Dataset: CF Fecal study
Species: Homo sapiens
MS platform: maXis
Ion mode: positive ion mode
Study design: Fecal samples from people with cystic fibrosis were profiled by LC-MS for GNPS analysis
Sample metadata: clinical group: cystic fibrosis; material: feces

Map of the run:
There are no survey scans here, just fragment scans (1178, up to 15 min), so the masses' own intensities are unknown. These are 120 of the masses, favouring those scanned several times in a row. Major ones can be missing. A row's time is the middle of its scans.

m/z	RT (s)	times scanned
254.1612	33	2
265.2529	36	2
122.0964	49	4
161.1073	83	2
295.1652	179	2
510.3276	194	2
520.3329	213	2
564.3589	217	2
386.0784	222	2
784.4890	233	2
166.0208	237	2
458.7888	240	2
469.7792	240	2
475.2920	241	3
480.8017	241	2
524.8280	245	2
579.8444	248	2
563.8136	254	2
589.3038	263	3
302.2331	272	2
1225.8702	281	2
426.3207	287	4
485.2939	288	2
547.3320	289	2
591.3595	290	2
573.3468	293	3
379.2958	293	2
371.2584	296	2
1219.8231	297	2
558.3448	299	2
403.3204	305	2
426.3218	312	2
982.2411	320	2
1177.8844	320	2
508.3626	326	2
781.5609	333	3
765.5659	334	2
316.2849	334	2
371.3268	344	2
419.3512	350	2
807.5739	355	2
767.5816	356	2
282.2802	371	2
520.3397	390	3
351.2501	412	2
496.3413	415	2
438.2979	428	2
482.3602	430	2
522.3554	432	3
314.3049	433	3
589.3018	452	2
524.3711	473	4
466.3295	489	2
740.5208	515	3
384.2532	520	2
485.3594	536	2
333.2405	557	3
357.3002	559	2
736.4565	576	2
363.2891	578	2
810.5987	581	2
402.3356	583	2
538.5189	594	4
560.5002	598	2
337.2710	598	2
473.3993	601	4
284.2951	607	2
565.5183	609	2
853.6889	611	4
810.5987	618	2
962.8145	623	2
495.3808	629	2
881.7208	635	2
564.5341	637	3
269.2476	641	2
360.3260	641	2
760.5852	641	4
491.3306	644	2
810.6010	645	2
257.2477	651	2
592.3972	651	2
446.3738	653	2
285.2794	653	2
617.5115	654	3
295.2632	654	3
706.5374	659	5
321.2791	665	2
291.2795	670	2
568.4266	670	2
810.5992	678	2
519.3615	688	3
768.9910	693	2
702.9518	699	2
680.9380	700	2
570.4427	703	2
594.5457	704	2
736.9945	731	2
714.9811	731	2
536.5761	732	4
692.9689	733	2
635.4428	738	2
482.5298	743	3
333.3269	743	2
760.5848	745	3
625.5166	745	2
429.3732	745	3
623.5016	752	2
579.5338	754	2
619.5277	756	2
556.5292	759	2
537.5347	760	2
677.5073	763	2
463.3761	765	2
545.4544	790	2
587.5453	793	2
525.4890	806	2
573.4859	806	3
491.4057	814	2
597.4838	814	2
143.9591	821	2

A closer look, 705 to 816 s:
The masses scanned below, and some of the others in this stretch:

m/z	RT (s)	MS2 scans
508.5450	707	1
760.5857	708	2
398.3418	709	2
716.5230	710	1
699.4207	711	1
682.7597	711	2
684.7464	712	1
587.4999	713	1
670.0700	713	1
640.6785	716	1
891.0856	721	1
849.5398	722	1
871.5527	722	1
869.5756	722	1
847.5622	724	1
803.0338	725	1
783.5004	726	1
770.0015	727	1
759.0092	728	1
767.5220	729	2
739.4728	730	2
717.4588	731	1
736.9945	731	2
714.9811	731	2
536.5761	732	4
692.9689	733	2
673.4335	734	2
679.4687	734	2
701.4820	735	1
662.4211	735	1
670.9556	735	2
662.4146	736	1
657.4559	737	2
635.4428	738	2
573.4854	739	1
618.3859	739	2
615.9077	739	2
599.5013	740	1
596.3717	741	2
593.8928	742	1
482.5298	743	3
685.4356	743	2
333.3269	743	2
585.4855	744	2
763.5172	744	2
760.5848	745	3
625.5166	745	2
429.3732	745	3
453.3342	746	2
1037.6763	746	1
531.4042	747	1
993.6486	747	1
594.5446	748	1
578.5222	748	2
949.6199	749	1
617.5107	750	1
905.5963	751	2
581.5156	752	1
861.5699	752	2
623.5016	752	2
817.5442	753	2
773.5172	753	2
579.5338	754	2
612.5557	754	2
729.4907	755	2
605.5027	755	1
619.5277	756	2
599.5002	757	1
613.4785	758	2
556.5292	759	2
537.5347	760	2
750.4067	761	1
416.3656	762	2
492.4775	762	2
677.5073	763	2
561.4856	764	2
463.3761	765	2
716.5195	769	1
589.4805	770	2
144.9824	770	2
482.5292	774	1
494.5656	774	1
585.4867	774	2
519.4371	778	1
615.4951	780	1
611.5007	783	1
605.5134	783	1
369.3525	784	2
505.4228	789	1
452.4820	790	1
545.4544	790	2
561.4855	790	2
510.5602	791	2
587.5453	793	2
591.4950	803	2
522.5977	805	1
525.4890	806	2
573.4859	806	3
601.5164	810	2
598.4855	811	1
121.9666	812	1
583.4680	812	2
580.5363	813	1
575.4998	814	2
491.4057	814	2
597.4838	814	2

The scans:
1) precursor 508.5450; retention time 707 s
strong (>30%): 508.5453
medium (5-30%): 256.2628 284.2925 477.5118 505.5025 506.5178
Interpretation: Composition C34H70NO+; not identified further.

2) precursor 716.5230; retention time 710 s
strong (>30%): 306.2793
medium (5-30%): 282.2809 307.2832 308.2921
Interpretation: Best ion formula, uncertain: C44H71NNaO5+. This ion alone may not settle the call.
Assigned peaks:
- 308.2921 = C18H39NNaO+
- 306.2793 = C20H36NO+

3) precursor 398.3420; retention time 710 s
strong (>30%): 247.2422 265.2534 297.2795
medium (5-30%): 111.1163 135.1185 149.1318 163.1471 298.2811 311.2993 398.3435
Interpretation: Best ion formula, uncertain: C27H44NO+. A better scan would help confirm this.
Assigned peaks:
- 398.3435 = precursor
- 265.2534 = C18H33O+
- 247.2422 = C18H31+
- 163.1471 = C12H19+
- 149.1318 = C11H17+
- 111.1163 = C8H15+

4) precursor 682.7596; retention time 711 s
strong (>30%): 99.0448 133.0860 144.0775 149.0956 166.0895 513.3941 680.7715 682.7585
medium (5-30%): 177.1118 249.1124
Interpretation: Low-mass fragments fit 99.0448 C5H7O2+.

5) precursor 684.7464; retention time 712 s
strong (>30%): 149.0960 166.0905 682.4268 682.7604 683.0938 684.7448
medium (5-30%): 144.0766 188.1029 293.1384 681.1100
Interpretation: Not annotated.

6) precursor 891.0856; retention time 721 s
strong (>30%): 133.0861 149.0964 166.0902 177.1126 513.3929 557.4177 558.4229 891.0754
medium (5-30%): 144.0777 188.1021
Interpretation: Low-mass fragments fit 149.0964 C10H13O+, 133.0861 C6H13O3+. Possible markers: 133.0861 (polyethylene glycol unit).

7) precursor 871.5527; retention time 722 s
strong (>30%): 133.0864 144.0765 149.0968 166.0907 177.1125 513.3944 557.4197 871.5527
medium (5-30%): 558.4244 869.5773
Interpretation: Low-mass fragments fit 149.0968 C10H13O+, 133.0864 C6H13O3+. Possible markers: 133.0864 (polyethylene glycol unit).

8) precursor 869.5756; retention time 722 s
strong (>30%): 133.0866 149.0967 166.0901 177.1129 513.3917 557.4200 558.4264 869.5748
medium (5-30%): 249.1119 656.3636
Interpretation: Low-mass fragments fit 149.0967 C10H13O+, 133.0866 C6H13O3+. Possible markers: 133.0866 (polyethylene glycol unit).

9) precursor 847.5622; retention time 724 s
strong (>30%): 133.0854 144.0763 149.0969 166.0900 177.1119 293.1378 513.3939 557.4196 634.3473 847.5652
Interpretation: Low-mass fragments fit 149.0969 C10H13O+, 144.0763 C5H10N3O2+.

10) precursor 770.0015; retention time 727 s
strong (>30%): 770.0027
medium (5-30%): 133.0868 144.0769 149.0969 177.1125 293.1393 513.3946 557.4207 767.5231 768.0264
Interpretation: Low-mass fragments fit 149.0969 C10H13O+, 133.0868 C6H13O3+. Possible markers: 133.0868 (polyethylene glycol unit).

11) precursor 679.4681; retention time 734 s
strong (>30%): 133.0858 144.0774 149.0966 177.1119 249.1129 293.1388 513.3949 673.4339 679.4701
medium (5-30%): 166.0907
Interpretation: Low-mass fragments fit 149.0966 C10H13O+. Tentative formulas, best first: C39H68O7P+, score 0.17.

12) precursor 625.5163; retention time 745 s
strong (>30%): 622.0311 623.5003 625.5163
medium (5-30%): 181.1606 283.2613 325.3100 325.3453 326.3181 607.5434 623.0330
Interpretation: Best ion formula, uncertain: C39H70NaO4+. This ion alone may not settle the call.

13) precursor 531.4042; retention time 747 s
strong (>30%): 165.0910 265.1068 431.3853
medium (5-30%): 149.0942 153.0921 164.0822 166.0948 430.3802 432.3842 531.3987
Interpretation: [M+H]+ of C33H54O5; probably vitamin e succinate, Cc1c(C)c2c(c(C)c1OC(=O)CCC(=O)O)CCC(C)(CCCC(C)CCCC(C)CCCC(C)C)O2 or a near isomer. Class: Prenol lipids.
Assigned peaks:
- 531.3987 = precursor
- 430.3802 = C29H50O2+•
- 265.1068 = C14H17O5+
- 165.0910 = C10H13O2+
- 164.0822 = C10H12O2+•

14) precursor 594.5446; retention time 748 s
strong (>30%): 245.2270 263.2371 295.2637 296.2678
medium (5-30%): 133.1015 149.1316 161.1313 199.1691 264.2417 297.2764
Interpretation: Best ion formula, uncertain: C37H72NO4+.
Structure candidates for C37H68O4 [M+NH4]+, most likely first:
- 9-[(9Z,12Z)-octadeca-9,12-dienoyl]oxynonadecanoic acid, CCCCCC=CCC=CCCCCCCCC(=O)OC(CCCCCCCCCC)CCCCCCCC(=O)O (0.18)
- 9-[(9Z,12Z)-nonadeca-9,12-dienoyl]oxyoctadecanoic acid, CCCCCCC=CCC=CCCCCCCCC(=O)OC(CCCCCCCCC)CCCCCCCC(=O)O (0.09)
- 9-[(9Z,12Z)-heptadeca-9,12-dienoyl]oxyicosanoic acid, CCCCC=CCC=CCCCCCCCC(=O)OC(CCCCCCCCCCC)CCCCCCCC(=O)O (0.07)
- 12-[(10Z,13Z)-nonadeca-10,13-dienoyl]oxyoctadecanoic acid, CCCCCC=CCC=CCCCCCCCCC(=O)OC(CCCCCC)CCCCCCCCCCC(=O)O (0.05)
- 9-[(9Z,12Z)-hexadeca-9,12-dienoyl]oxyhenicosanoic acid, CCCC=CCC=CCCCCCCCC(=O)OC(CCCCCCCCCCCC)CCCCCCCC(=O)O (0.04)
- none of these (0.57)
Assigned peaks:
- 295.2637 = C19H35O2+
- 263.2371 = C18H31O+
- 245.2270 = C18H29+
- 199.1691 = C12H23O2+
- 149.1316 = C11H17+
- 133.1015 = C10H13+

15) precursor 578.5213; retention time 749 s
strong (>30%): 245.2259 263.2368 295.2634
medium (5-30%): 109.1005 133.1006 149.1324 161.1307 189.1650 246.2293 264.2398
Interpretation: Composition C37H69O4+; not identified further. Class: Fatty Acyls. The selected precursor is its M+1 isotope peak.

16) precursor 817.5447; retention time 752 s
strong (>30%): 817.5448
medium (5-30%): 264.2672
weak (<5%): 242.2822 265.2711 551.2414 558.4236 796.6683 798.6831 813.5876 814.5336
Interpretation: No confident match or formula.

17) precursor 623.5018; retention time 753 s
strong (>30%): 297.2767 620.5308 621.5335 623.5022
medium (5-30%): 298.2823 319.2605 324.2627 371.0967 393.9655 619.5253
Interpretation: Best ion formula, uncertain: C39H68NaO4+. This ion alone may not settle the call.

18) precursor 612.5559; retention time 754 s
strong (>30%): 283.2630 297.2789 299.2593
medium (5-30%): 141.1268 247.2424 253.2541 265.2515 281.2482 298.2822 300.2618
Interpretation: C37H74NO5+; most likely C37H70O5 as [M+NH4]+. No structure assigned.
Assigned peaks:
- 299.2593 = C18H35O3+
- 297.2789 = C19H37O2+
- 283.2630 = C18H35O2+
- 281.2482 = C18H33O2+
- 265.2515 = C18H33O+
- 247.2424 = C18H31+
- 141.1268 = C9H17O+

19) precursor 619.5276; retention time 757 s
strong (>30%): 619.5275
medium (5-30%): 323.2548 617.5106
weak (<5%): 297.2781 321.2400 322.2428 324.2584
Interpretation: Best ion formula, uncertain: C37H72NaO5+.
Assigned peaks:
- 619.5275 = precursor
- 323.2548 = C18H36NaO3+
- 321.2400 = C18H34NaO3+
- 297.2781 = C19H37O2+

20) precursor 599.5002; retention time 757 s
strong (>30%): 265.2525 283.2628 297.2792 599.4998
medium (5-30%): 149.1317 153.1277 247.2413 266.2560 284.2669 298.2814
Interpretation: C37H68NaO4+; most likely C37H68O4 as [M+Na]+. No structure assigned. A better scan would help confirm this.
Structure candidates for C37H68O4 [M+Na]+, most likely first:
- CCCCCC=CCC=CCCCCCCCC(=O)OC(C)COC(=O)CCCCCCCCCCCCCCC (0.11)
- [(Z)-octadec-9-enoyl]oxymethyl (Z)-octadec-9-enoate, CCCCCCCCC=CCCCCCCCC(=O)OCOC(=O)CCCCCCCC=CCCCCCCCC (0.03)
- 3-hexadecanoyloxypropyl (9Z,12Z)-octadeca-9,12-dienoate, CCCCCC=CCC=CCCCCCCCC(=O)OCCCOC(=O)CCCCCCCCCCCCCCC (0.03)
- none of these (0.83)
Assigned peaks:
- 599.4998 = precursor
- 297.2792 = C19H37O2+
- 283.2628 = C18H35O2+
- 265.2525 = C18H33O+
- 247.2413 = C18H31+
- 153.1277 = C10H17O+
- 149.1317 = C11H17+

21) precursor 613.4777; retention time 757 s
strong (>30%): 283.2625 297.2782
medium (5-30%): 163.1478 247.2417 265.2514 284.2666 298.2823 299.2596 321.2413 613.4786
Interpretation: Low-mass fragments fit 163.1478 C12H19+.

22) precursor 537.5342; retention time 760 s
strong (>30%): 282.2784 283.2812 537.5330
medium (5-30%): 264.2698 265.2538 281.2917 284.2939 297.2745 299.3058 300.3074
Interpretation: Tentatively N-[2-(hexadecanoylamino)ethyl]hexadecanamide, CCCCCCCCCCCCCCCC(=O)NCCNC(=O)CCCCCCCCCCCCCCC or a related isomer (C34H68N2O2, [M+H]+).
Assigned peaks:
- 537.5330 = precursor
- 299.3058 = C18H39N2O+
- 284.2939 = C18H38NO+
- 282.2784 = C18H36NO+
- 265.2538 = C18H33O+
- 264.2698 = C18H34N+

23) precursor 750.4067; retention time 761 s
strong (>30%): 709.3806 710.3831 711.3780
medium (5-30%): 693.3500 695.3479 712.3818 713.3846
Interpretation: Tentative formulas, best first: C39H60NO13+, score 0.19.

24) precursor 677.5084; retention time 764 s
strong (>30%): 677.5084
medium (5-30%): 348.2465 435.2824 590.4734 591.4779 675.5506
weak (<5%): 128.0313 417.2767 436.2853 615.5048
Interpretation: C37H70N2NaO7+; most likely C37H70N2O7 as [M+Na]+. No structure assigned.
Structure candidates for C37H70N2O7 [M+Na]+, most likely first:
- CC(C)CCCCCCCCCCCC(=O)OC(CCCCCCCCCCCC(C)C)CC(=O)NCC(=O)NC(CO)C(=O)O (0.48)
- NAGlySer 15:0/17:0, CCCCCCCCCCCCCCC(=O)OC(CCCCCCCC)CCCCCCCC(=O)NCC(=O)NC(CO)C(=O)O (0.07)
- CCCC(C)CCCCCCCCCC(CC(=O)NCC(=O)NC(CO)C(=O)O)OC(=O)CCCCCCCCCCCC(C)C (0.05)
- none of these (0.40)
Assigned peaks:
- 677.5084 = precursor
- 615.5048 = C36H68N2NaO4+
- 590.4734 = C34H65NNaO5+
- 435.2824 = C22H40N2NaO5+
- 348.2465 = C25H32O+•
- 128.0313 = C3H7NNaO3+

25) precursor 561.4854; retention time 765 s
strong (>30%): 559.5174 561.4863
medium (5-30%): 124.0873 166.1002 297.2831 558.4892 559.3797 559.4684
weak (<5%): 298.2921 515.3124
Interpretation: Composition C34H66NaO4+; not identified further. This ion alone may not settle the call.

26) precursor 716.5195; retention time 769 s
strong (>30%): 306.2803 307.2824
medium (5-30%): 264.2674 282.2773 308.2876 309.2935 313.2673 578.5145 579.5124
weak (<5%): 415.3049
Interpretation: Tentatively LNAPE 16:0/N-18:2, CCCCCC=CCC=CCCCCCCCC(=O)NCCOP(=O)(O)OCC(O)COC(=O)CCCCCCCCCCCCCCC or a related isomer (C39H74NO8P, [M+H]+). Class: Glycerophospholipids.
Assigned peaks:
- 579.5124 = C33H72O5P+
- 578.5145 = C36H68NO4+
- 306.2803 = C20H36NO+
- 282.2773 = C18H36NO+
- 264.2674 = C18H34N+

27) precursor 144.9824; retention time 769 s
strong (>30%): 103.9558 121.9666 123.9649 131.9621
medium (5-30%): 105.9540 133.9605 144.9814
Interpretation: Reads as inorganic or metal-containing ion.

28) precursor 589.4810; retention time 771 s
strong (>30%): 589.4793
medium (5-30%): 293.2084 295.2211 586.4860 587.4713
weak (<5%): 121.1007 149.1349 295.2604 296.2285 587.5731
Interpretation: Composition C35H66NaO5+; not identified further. This ion alone may not settle the call.

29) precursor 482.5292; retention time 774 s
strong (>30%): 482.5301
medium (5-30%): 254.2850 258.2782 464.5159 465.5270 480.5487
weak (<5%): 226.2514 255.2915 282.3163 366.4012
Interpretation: C32H68NO+; most likely C32H67NO as [M+H]+. No structure assigned.
Structure candidates for C32H67NO [M+H]+, most likely first:
- N-hexadecylhexadecan-1-amine oxide, CCCCCCCCCCCCCCCC[NH+]([O-])CCCCCCCCCCCCCCCC (0.26)
- CCCCCCCCCCCCCCCCCC[NH+]([O-])CCCCCCCCCCCCCC (in silico) (0.05)
- none of these (0.69)
Assigned peaks:
- 482.5301 = precursor
- 464.5159 = C32H66N+
- 282.3163 = C19H40N+
- 258.2782 = C16H36NO+
- 254.2850 = C17H36N+
- 226.2514 = C15H32N+

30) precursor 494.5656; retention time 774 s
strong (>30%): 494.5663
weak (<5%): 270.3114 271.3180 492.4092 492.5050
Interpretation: Best ion formula, uncertain: C34H72N+.

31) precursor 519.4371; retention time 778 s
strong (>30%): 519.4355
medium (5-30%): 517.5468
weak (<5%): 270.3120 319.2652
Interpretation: Best ion formula, uncertain: C31H60NaO4+. This ion alone may not settle the call.

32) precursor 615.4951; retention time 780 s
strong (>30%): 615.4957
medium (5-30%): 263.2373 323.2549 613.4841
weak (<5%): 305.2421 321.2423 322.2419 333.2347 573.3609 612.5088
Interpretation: Best ion formula, uncertain: C39H67O5+. A better scan would help confirm this.

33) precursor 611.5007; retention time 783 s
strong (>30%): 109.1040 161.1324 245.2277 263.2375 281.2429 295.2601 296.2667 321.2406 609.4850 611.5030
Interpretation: Best ion formula, uncertain: C38H68NaO4+. A better scan would help confirm this.

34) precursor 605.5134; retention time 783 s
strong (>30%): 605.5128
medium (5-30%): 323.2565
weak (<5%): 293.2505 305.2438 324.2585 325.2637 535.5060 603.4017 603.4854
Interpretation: Best ion formula, uncertain: C36H70NaO5+.
Structure candidates for C36H70O5 [M+Na]+, most likely first:
- 12-(12-hydroxyoctadecanoyloxy)octadecanoic acid, CCCCCCC(O)CCCCCCCCCCC(=O)OC(CCCCCC)CCCCCCCCCCC(=O)O (0.14)
- 2-(18-hydroxyoctadecanoyloxy)octadecanoic acid, CCCCCCCCCCCCCCCCC(OC(=O)CCCCCCCCCCCCCCCCCO)C(=O)O (0.06)
- 2-(12-hydroxyoctadecanoyloxy)octadecanoic acid, CCCCCCCCCCCCCCCCC(OC(=O)CCCCCCCCCCC(O)CCCCCC)C(=O)O (0.06)
- 12-(7-hydroxyoctadecanoyloxy)octadecanoic acid, CCCCCCCCCCCC(O)CCCCCC(=O)OC(CCCCCC)CCCCCCCCCCC(=O)O (0.04)
- 12-hydroxyoctadecanoyl 12-hydroxyoctadecanoate, CCCCCCC(O)CCCCCCCCCCC(=O)OC(=O)CCCCCCCCCCC(O)CCCCCC (0.03)
- none of these (0.67)
Assigned peaks:
- 605.5128 = precursor
- 305.2438 = C18H34NaO2+

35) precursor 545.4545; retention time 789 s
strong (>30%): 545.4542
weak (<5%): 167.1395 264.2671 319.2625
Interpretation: Best ion formula, uncertain: C33H62NaO4+. This ion alone may not settle the call.

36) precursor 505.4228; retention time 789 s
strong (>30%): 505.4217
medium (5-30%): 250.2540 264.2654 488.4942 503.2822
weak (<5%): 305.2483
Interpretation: Composition C30H58NaO4+; not identified further. This ion alone may not settle the call.

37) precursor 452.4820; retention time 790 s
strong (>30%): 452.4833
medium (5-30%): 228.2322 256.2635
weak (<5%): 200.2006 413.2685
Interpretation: Tentatively N-hexadecyltetradecanamide, CCCCCCCCCCCCCCCCNC(=O)CCCCCCCCCCCCC or a related isomer (C30H61NO, [M+H]+).
Structure candidates for C30H61NO [M+H]+, most likely first:
- N-hexadecyltetradecanamide, CCCCCCCCCCCCCCCCNC(=O)CCCCCCCCCCCCC (0.36)
- N-tetradecylhexadecanamide, CCCCCCCCCCCCCCCC(=O)NCCCCCCCCCCCCCC (0.20)
- N-octadecyldodecanamide, CCCCCCCCCCCCCCCCCCNC(=O)CCCCCCCCCCC (0.19)
- none of these (0.25)
Assigned peaks:
- 452.4833 = precursor
- 256.2635 = C16H34NO+
- 228.2322 = C14H30NO+
- 200.2006 = C12H26NO+

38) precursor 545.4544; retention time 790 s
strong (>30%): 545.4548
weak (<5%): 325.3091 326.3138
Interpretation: Best ion formula, uncertain: C33H62NaO4+. This ion alone may not settle the call.

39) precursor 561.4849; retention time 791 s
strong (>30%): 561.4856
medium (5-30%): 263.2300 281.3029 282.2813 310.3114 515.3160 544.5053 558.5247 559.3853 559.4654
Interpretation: Best ion formula, uncertain: C34H66NaO4+. This ion alone may not settle the call.

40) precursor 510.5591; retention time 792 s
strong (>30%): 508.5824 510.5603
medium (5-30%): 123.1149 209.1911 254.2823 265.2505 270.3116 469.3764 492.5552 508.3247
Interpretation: Best ion formula, uncertain: C34H72NO+. A better scan would help confirm this.

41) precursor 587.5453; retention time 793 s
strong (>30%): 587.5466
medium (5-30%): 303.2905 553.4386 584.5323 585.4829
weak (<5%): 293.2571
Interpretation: Best ion formula, uncertain: C36H72N2NaO2+. This ion alone may not settle the call.

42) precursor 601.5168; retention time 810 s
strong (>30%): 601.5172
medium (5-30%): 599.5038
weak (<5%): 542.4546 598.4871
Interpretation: Best ion formula, uncertain: C37H70NaO4+. A better scan would help confirm this.

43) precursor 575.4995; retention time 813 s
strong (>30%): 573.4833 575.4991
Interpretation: Best ion formula, uncertain: C35H68NaO4+. A better scan would help confirm this.

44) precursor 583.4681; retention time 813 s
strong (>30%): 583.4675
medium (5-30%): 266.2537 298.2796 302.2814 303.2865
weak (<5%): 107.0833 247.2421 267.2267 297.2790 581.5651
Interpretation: Best ion formula, uncertain: C36H64NaO4+. A better scan would help confirm this.

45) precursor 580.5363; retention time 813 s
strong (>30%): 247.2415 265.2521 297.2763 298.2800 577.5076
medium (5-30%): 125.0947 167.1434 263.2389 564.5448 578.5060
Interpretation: Low-mass fragments fit 167.1434 C11H19O+.

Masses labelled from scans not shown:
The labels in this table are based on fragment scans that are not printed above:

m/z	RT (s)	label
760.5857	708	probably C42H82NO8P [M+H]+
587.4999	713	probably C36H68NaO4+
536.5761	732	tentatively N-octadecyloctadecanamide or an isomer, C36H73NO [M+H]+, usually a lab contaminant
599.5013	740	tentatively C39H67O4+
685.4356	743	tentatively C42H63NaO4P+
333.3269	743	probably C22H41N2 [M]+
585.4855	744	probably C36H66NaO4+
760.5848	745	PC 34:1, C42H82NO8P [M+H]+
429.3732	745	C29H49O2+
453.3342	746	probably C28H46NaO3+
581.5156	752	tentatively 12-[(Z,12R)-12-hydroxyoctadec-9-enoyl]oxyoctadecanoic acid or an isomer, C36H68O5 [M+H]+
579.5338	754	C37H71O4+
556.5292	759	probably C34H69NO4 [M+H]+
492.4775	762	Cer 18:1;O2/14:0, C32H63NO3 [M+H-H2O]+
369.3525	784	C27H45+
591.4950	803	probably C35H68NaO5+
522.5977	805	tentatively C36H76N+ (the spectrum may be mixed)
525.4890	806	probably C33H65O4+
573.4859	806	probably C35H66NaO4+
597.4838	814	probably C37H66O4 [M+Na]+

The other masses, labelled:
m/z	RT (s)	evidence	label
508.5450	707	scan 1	probably C34H70NO+
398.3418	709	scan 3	tentatively C27H44NO+
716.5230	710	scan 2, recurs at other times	tentatively C44H71NNaO5+ (perhaps background, or a peak's tail)
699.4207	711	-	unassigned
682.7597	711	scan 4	unassigned
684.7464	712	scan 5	unassigned
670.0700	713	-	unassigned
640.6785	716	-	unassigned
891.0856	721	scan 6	unassigned
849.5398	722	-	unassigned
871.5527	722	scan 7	unassigned
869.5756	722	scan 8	unassigned
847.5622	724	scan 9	unassigned
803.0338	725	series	probably a PEG-type polymer or detergent, in a series with steps of C2H4O
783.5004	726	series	probably a PEG-type polymer or detergent, in a series with steps of C2H4O
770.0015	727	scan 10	unassigned
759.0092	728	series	probably a PEG-type polymer or detergent, in a series with steps of C2H4O
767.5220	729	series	probably a PEG-type polymer or detergent, in a series with steps of C2H4O
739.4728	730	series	probably a PEG-type polymer or detergent, in a series with steps of C2H4O
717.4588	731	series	probably a PEG-type polymer or detergent, in a series with steps of C2H4O
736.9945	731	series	probably a PEG-type polymer or detergent, in a series with steps of C2H4O
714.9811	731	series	probably a PEG-type polymer or detergent, in a series with steps of C2H4O
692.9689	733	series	probably a PEG-type polymer or detergent, in a series with steps of C2H4O
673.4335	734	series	probably a PEG-type polymer or detergent, in a series with steps of C2H4O
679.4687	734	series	probably a PEG-type polymer or detergent, in a series with steps of C2H4O
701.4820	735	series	probably a PEG-type polymer or detergent, in a series with steps of C2H4O
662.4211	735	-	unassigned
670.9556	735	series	probably a PEG-type polymer or detergent, in a series with steps of C2H4O
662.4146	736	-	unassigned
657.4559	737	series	probably a PEG-type polymer or detergent, in a series with steps of C2H4O
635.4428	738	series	probably a PEG-type polymer or detergent, in a series with steps of C2H4O
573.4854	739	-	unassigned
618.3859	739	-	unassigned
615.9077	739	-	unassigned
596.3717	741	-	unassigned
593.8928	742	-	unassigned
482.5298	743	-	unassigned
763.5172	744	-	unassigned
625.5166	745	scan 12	tentatively C39H70NaO4+
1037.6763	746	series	probably a PEG-type polymer or detergent, in a series with steps of C2H4O
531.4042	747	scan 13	likely vitamin e succinate or an isomer, C33H54O5 [M+H]+
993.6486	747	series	probably a PEG-type polymer or detergent, in a series with steps of C2H4O
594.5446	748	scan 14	tentatively C37H72NO4+
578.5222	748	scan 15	perhaps an isotope peak of C37H69O4+
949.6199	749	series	probably a PEG-type polymer or detergent, in a series with steps of C2H4O
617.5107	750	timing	probably [M+Na]+ of the molecule that gives 612.5557 (C37H70O5)
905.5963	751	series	probably a PEG-type polymer or detergent, in a series with steps of C2H4O
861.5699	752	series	probably a PEG-type polymer or detergent, in a series with steps of C2H4O
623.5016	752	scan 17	tentatively C39H68NaO4+
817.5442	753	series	probably a PEG-type polymer or detergent, in a series with steps of C2H4O
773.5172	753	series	probably a PEG-type polymer or detergent, in a series with steps of C2H4O
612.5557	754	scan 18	probably C37H70O5 [M+NH4]+
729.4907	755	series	probably a PEG-type polymer or detergent, in a series with steps of C2H4O
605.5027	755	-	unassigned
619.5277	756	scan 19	tentatively C37H72NaO5+
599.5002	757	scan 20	probably C37H68O4 [M+Na]+
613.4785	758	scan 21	unassigned
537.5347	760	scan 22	tentatively N-[2-(hexadecanoylamino)ethyl]hexadecanamide or an isomer, C34H68N2O2 [M+H]+, usually a lab contaminant
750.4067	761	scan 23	unassigned
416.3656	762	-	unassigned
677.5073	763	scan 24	probably C37H70N2O7 [M+Na]+
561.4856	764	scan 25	probably C34H66NaO4+
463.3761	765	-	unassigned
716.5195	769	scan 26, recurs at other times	tentatively LNAPE 16:0/N-18:2 or an isomer, C39H74NO8P [M+H]+ (perhaps background, or a peak's tail)
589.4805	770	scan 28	probably C35H66NaO5+
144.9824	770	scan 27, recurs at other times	probably an inorganic or metal-containing ion (perhaps background, or a peak's tail)
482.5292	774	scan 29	probably C32H67NO [M+H]+
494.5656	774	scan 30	tentatively C34H72N+
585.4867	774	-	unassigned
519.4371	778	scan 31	tentatively C31H60NaO4+
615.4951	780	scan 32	tentatively C39H67O5+
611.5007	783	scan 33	tentatively C38H68NaO4+
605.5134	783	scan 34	tentatively C36H70NaO5+
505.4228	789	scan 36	probably C30H58NaO4+
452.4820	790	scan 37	tentatively N-hexadecyltetradecanamide or an isomer, C30H61NO [M+H]+
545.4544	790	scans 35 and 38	tentatively C33H62NaO4+
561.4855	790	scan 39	tentatively C34H66NaO4+
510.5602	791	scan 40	tentatively C34H72NO+
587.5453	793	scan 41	tentatively C36H72N2NaO2+
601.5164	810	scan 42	tentatively C37H70NaO4+
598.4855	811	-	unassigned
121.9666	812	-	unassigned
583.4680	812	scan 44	tentatively C36H64NaO4+
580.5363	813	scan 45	unassigned
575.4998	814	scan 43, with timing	tentatively C35H68NaO4+, though it may just be [M+H]+ of the molecule that gives 597.4838 (C37H66O4)
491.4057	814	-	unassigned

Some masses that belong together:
- At 754 s, 2 masses probably come from one molecule, C37H70O5: 612.5557 [M+NH4]+ and 617.5107 [M+Na]+.